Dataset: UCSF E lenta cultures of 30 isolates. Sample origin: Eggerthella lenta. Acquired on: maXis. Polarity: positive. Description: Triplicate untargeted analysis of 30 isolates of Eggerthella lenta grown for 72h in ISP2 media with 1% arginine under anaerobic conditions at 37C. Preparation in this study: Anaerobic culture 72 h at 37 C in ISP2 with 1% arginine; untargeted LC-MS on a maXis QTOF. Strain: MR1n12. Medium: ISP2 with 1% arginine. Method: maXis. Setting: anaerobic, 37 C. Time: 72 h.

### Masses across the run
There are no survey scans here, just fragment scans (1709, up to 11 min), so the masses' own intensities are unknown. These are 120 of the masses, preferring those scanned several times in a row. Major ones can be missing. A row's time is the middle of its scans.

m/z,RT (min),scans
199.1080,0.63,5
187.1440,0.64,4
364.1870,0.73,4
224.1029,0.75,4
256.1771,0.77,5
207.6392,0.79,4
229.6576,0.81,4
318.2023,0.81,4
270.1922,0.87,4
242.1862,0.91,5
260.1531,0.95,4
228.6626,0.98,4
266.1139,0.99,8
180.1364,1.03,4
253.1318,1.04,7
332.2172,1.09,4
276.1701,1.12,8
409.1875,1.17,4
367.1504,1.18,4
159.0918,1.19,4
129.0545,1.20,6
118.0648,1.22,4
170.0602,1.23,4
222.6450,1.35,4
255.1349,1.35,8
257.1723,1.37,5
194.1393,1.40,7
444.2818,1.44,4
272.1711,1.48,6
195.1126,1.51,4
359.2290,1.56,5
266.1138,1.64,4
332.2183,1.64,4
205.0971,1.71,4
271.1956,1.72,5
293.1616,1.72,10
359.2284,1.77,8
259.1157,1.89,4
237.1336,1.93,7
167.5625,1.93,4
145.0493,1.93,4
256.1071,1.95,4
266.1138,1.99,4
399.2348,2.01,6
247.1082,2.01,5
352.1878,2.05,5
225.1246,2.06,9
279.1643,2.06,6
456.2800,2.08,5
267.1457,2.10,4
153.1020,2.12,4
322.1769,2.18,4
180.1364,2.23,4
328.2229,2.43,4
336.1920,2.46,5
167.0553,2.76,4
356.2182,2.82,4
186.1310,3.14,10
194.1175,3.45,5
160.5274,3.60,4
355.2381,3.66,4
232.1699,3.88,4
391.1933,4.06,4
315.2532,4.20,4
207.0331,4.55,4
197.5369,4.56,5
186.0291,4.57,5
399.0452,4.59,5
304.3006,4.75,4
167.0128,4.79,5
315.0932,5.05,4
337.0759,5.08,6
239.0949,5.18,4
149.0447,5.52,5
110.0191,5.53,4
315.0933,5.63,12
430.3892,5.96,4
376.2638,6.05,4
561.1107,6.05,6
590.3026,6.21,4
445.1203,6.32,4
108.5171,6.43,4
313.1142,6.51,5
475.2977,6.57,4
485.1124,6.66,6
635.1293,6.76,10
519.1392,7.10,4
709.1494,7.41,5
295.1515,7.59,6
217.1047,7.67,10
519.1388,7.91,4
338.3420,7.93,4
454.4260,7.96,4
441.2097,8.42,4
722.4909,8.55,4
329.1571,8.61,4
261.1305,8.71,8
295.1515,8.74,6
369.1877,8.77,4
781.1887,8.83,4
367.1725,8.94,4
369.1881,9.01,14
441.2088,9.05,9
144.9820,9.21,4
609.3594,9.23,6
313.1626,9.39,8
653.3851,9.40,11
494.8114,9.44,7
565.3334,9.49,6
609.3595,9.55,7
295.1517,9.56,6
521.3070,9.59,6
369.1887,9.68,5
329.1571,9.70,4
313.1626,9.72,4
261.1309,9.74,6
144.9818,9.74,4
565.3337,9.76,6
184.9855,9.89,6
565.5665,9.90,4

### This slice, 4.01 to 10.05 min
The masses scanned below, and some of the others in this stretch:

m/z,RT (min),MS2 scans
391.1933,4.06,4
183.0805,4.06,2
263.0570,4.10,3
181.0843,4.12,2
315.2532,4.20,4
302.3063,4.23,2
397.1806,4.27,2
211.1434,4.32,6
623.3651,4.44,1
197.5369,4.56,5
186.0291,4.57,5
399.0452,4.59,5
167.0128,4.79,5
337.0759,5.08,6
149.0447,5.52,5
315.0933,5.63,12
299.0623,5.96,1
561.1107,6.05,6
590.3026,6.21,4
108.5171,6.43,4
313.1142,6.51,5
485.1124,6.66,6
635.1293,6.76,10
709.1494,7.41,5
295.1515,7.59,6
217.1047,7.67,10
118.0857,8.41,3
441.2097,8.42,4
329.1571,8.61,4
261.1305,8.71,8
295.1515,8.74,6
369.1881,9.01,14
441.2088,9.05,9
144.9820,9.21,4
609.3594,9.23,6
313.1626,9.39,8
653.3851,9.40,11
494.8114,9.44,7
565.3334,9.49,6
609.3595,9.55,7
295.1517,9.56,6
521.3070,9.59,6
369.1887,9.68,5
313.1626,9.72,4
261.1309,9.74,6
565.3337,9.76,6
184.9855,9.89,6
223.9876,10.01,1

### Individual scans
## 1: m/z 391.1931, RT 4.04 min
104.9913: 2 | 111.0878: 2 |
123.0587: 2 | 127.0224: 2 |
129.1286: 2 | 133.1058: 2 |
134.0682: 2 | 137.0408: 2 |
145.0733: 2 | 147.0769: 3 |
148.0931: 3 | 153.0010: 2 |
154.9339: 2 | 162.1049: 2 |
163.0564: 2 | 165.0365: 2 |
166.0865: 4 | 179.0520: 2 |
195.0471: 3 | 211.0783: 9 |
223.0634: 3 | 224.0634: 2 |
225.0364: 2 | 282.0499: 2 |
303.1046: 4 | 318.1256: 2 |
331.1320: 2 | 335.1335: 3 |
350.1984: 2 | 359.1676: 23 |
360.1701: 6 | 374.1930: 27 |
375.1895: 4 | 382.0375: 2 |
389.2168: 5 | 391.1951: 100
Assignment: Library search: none. No formula scored well. Neutral losses: CH4O to 359.1676. Small ions: 129.1286 C8H17O+.

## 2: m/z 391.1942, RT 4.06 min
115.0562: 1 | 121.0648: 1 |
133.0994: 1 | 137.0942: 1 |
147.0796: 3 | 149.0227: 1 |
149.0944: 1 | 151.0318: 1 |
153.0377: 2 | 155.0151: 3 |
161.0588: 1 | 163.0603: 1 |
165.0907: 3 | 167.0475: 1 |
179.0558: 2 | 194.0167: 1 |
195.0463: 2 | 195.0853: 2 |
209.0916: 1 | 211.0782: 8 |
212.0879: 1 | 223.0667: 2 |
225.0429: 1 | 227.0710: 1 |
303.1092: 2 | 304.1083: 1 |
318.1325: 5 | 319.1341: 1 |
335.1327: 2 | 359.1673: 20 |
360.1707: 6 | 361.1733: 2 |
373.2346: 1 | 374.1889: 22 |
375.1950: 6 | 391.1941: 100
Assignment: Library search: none. No formula scored well. Neutral losses: CH4O to 359.1673, C4H8 to 335.1327.

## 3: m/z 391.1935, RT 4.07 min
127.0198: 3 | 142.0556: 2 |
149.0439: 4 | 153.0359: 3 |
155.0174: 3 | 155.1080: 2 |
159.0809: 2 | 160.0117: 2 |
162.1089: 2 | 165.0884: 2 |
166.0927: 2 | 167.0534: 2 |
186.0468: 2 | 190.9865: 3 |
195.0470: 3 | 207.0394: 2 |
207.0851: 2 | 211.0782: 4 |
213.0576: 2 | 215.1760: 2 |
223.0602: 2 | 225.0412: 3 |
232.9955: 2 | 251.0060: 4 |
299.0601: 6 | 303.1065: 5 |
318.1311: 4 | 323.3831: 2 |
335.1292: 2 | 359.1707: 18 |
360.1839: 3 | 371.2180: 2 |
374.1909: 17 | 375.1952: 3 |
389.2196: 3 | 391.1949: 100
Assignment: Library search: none. No formula scored well. Neutral losses: C4H8 to 335.1292.

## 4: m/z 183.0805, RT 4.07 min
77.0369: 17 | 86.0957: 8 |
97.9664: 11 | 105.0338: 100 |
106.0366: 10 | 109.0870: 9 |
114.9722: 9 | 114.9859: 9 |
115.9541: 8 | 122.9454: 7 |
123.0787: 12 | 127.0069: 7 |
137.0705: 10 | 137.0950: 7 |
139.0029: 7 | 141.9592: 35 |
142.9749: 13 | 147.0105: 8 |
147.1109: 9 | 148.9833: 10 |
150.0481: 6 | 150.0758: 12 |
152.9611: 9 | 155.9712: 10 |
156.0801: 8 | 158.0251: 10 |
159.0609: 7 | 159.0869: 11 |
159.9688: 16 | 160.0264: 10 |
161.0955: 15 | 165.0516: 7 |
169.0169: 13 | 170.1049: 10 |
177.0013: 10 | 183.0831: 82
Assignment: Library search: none. No formula scored well. Neutral losses: C6H6 to 105.0338. Small ions: 86.0957 C5H12N+.

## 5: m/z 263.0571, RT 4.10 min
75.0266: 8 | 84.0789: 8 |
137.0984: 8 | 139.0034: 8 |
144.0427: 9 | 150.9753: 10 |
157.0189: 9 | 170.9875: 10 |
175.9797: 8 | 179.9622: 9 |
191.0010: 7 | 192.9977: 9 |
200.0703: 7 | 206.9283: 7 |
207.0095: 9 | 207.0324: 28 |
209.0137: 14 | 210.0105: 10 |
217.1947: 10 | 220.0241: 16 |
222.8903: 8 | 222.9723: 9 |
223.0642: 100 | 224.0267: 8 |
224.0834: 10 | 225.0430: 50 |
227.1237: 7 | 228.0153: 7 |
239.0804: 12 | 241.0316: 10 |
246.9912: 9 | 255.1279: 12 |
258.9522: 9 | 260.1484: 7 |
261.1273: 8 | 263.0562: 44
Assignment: Likely siloxane background ion. A better scan would help confirm this.

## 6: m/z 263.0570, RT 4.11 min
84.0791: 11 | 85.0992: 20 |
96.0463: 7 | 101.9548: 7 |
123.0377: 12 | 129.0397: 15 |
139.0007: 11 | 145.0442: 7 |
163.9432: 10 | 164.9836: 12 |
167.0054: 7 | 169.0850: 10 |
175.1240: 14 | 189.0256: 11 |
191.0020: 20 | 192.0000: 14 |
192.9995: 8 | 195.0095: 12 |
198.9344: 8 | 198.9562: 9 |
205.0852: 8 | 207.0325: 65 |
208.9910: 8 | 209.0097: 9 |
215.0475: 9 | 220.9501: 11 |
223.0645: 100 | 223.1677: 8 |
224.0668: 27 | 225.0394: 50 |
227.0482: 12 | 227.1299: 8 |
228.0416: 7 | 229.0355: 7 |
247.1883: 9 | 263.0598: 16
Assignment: Likely siloxane background ion. A better scan would help confirm this.

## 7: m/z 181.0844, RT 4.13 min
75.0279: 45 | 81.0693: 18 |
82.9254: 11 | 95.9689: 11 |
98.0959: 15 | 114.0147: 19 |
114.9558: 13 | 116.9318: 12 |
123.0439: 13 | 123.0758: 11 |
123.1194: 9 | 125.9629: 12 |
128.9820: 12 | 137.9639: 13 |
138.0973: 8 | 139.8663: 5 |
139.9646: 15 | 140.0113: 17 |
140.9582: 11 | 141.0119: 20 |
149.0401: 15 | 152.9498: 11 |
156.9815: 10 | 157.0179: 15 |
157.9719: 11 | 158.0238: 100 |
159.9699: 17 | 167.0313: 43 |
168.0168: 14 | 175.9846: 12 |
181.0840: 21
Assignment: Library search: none. No formula scored well. Small ions: 81.0693 C6H9+.

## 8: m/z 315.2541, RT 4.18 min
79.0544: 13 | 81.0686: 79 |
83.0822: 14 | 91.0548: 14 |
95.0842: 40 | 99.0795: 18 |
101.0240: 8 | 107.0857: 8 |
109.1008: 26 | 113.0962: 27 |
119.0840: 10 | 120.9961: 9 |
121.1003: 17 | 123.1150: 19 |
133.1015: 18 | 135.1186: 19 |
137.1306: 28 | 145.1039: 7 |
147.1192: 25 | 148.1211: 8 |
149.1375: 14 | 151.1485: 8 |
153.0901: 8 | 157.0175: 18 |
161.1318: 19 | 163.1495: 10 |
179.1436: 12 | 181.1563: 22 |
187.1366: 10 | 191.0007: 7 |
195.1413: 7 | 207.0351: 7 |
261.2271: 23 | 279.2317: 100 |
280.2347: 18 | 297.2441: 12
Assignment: Composition C18H35O4+; not identified further. A better scan would help confirm this.

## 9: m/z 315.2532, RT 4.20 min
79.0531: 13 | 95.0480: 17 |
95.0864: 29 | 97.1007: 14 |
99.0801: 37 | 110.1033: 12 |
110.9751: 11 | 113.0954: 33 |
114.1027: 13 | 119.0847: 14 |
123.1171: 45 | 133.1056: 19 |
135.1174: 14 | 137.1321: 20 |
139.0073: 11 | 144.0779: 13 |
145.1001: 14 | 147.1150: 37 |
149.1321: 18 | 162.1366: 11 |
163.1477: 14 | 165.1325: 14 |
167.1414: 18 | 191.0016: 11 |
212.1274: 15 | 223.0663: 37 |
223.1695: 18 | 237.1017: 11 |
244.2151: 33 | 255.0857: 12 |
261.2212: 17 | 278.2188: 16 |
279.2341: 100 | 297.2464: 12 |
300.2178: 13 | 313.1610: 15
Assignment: Composition C18H35O4+; not identified further.

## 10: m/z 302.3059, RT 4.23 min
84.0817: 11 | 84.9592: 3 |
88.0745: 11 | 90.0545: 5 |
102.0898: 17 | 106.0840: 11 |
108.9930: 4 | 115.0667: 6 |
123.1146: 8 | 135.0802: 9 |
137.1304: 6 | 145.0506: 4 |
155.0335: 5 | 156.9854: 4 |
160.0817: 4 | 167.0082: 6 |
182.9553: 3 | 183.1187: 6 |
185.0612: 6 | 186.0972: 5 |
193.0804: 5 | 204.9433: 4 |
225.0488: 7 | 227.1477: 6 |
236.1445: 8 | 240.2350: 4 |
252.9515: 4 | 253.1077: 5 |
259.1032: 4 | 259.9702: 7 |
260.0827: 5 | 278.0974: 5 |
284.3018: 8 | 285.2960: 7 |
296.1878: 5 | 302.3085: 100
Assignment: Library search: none. No formula scored well. Small ions: 90.0545 C3H8NO2+, 84.0817 C5H10N+.

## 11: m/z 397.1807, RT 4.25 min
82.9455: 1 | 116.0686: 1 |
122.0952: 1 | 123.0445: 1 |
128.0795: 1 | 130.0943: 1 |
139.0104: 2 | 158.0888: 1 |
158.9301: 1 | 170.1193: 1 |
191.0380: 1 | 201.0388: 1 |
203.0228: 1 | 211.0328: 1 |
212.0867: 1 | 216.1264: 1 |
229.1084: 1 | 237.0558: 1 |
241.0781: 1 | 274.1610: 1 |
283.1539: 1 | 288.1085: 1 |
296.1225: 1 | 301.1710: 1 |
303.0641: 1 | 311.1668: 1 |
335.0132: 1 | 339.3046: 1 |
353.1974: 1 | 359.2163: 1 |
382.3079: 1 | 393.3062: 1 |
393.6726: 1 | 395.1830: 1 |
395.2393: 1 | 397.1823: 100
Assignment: Best ion formula, uncertain: C22H30NaO3S+. This ion alone may not settle the call.

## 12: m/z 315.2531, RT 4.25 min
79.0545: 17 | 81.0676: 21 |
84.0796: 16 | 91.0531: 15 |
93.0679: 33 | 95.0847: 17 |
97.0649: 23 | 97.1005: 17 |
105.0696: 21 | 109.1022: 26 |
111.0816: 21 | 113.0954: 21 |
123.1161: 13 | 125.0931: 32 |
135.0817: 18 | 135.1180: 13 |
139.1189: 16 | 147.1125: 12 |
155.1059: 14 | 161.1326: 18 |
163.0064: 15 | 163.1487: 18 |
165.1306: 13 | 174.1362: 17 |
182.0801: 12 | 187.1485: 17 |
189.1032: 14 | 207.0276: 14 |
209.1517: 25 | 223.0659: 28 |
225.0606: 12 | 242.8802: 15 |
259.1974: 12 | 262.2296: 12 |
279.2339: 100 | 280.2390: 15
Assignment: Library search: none. No formula scored well. Small ions: 111.0816 C7H11O+, 109.1022 C8H13+, 105.0696 C8H9+, 97.1005 C7H13+, 79.0545 C6H7+.

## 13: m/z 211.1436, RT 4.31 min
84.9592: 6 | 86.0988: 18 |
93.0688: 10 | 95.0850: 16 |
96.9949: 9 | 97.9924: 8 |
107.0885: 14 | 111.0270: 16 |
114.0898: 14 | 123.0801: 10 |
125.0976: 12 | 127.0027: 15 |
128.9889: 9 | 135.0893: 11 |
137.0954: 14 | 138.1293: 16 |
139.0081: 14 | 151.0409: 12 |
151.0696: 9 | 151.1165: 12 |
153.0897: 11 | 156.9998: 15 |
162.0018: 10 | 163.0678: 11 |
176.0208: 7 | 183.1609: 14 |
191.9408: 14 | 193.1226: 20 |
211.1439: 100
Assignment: Best ion formula, uncertain: C11H19N2O2+. A better scan would help confirm this. Some main peaks are unassigned, so the spectrum may be mixed.

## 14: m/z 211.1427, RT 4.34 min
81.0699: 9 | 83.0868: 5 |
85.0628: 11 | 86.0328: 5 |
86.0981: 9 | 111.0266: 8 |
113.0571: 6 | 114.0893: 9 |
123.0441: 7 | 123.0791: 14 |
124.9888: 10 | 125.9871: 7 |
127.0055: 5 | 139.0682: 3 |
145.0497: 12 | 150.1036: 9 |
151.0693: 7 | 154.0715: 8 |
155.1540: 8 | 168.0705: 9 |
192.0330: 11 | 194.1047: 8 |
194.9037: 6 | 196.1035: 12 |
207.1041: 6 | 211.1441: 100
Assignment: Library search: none. No formula scored well. Small ions: 155.1540 C9H19N2+, 81.0699 C6H9+.

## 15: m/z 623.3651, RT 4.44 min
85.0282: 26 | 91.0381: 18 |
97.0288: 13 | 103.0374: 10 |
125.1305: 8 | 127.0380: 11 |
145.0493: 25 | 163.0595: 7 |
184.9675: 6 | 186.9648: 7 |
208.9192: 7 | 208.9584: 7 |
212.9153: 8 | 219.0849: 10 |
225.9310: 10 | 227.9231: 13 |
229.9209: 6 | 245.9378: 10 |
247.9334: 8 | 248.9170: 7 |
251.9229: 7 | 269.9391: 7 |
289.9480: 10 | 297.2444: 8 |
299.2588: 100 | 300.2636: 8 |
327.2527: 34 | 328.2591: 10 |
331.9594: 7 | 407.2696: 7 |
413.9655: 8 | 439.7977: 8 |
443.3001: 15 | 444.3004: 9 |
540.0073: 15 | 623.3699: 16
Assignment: Composition C30H55O13+; not identified further.
Peaks: 85.0282 C4H5O2+; 91.0381 C3H7O3+; 97.0288 C5H5O2+; 145.0493 C6H9O4+; 163.0595 C6H11O5+; 297.2444 C18H33O3+; 299.2588 C18H35O3+; 327.2527 C19H35O4+; 443.3001 C24H43O7+ (loss of C6H12O6); 623.3699 C30H55O13+ (precursor)
Candidates for C30H54O13 [M+H]+, with the chance of each: 18-hydroxyoctadec-9-enoic acid 18-O-sophoroside, O=C(O)CCCCCCCC=CCCCCCCCCOC1OC(CO)C(O)C(O)C1OC1OC(CO)C(O)C(O)C1O 19%; 17-hydroxyoctadec-9-enoic acid 17-O-sophoroside, CC(CCCCCCC=CCCCCCCCC(=O)O)OC1OC(CO)C(O)C(O)C1OC1OC(CO)C(O)C(O)C1O 19%; O=COCCCCCCCC=CCCCCCCCCOC1OC(CO)C(O)C(O)C1OC1OC(CO)C(O)C(O)C1O 5%; not listed 57%

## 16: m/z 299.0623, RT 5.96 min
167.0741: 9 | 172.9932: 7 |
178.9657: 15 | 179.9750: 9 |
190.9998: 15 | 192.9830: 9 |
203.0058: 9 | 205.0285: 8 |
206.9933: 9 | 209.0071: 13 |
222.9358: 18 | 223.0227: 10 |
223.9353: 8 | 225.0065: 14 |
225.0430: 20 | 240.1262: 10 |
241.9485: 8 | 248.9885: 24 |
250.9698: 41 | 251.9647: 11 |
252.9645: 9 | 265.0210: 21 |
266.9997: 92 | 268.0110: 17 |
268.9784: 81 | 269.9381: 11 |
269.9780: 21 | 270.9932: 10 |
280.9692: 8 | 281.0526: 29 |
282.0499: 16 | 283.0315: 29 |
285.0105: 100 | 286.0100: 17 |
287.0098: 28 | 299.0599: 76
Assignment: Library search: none. No formula scored well. Neutral losses: H2O to 281.0526.

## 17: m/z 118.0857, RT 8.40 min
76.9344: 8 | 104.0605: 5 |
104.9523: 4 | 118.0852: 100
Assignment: Composition C5H12NO2+; not identified further. A better scan would help confirm this.

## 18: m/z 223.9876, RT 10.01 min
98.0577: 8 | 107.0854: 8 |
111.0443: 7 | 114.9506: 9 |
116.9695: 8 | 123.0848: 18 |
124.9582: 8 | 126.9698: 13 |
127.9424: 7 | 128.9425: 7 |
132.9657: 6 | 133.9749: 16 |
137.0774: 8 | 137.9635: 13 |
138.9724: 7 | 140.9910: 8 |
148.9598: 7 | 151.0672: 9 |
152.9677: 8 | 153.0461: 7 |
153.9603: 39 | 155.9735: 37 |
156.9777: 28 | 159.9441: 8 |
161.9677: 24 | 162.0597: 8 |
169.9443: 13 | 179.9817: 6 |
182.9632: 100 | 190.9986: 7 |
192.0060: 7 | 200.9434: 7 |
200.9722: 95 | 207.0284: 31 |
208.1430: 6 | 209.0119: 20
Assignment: Likely inorganic or metal-containing ion.

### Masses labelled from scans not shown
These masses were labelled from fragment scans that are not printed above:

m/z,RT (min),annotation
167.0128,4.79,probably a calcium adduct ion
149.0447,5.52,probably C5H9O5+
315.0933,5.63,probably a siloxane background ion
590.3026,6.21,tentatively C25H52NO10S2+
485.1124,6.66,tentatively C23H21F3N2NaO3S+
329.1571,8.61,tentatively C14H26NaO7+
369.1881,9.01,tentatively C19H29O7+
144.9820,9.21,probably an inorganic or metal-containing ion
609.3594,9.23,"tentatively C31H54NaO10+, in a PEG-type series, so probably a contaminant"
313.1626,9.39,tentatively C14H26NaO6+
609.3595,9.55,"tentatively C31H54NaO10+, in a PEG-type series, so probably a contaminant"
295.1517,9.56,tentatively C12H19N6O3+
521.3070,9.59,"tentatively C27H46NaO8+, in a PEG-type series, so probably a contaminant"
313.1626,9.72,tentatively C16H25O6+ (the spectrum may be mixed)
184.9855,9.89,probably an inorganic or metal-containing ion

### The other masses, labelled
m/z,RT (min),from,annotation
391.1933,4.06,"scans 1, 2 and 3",unknown
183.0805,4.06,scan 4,unknown
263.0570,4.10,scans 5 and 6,probably a siloxane background ion
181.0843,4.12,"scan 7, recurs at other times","unknown (perhaps background, or a peak's tail)"
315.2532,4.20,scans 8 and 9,probably C18H35O4+
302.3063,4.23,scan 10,unknown
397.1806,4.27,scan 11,tentatively C22H30NaO3S+
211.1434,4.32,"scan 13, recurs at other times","tentatively C11H19N2O2+ (the spectrum may be mixed) (perhaps background, or a peak's tail)"
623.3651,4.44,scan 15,C30H55O13+
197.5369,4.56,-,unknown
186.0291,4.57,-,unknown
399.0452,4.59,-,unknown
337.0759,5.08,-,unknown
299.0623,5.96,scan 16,unknown
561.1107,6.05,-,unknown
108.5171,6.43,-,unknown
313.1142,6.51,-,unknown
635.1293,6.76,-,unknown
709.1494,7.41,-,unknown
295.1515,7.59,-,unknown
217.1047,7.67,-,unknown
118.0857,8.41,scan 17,probably C5H12NO2+
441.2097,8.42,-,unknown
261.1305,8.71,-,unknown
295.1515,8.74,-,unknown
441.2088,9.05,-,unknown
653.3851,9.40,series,"likely an ethoxylated polymer, in a series with steps of C2H4O"
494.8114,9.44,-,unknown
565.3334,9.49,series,"likely an ethoxylated polymer, in a series with steps of C2H4O"
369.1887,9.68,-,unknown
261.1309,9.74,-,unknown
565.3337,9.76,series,"likely an ethoxylated polymer, in a series with steps of C2H4O"
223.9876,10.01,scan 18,probably an inorganic or metal-containing ion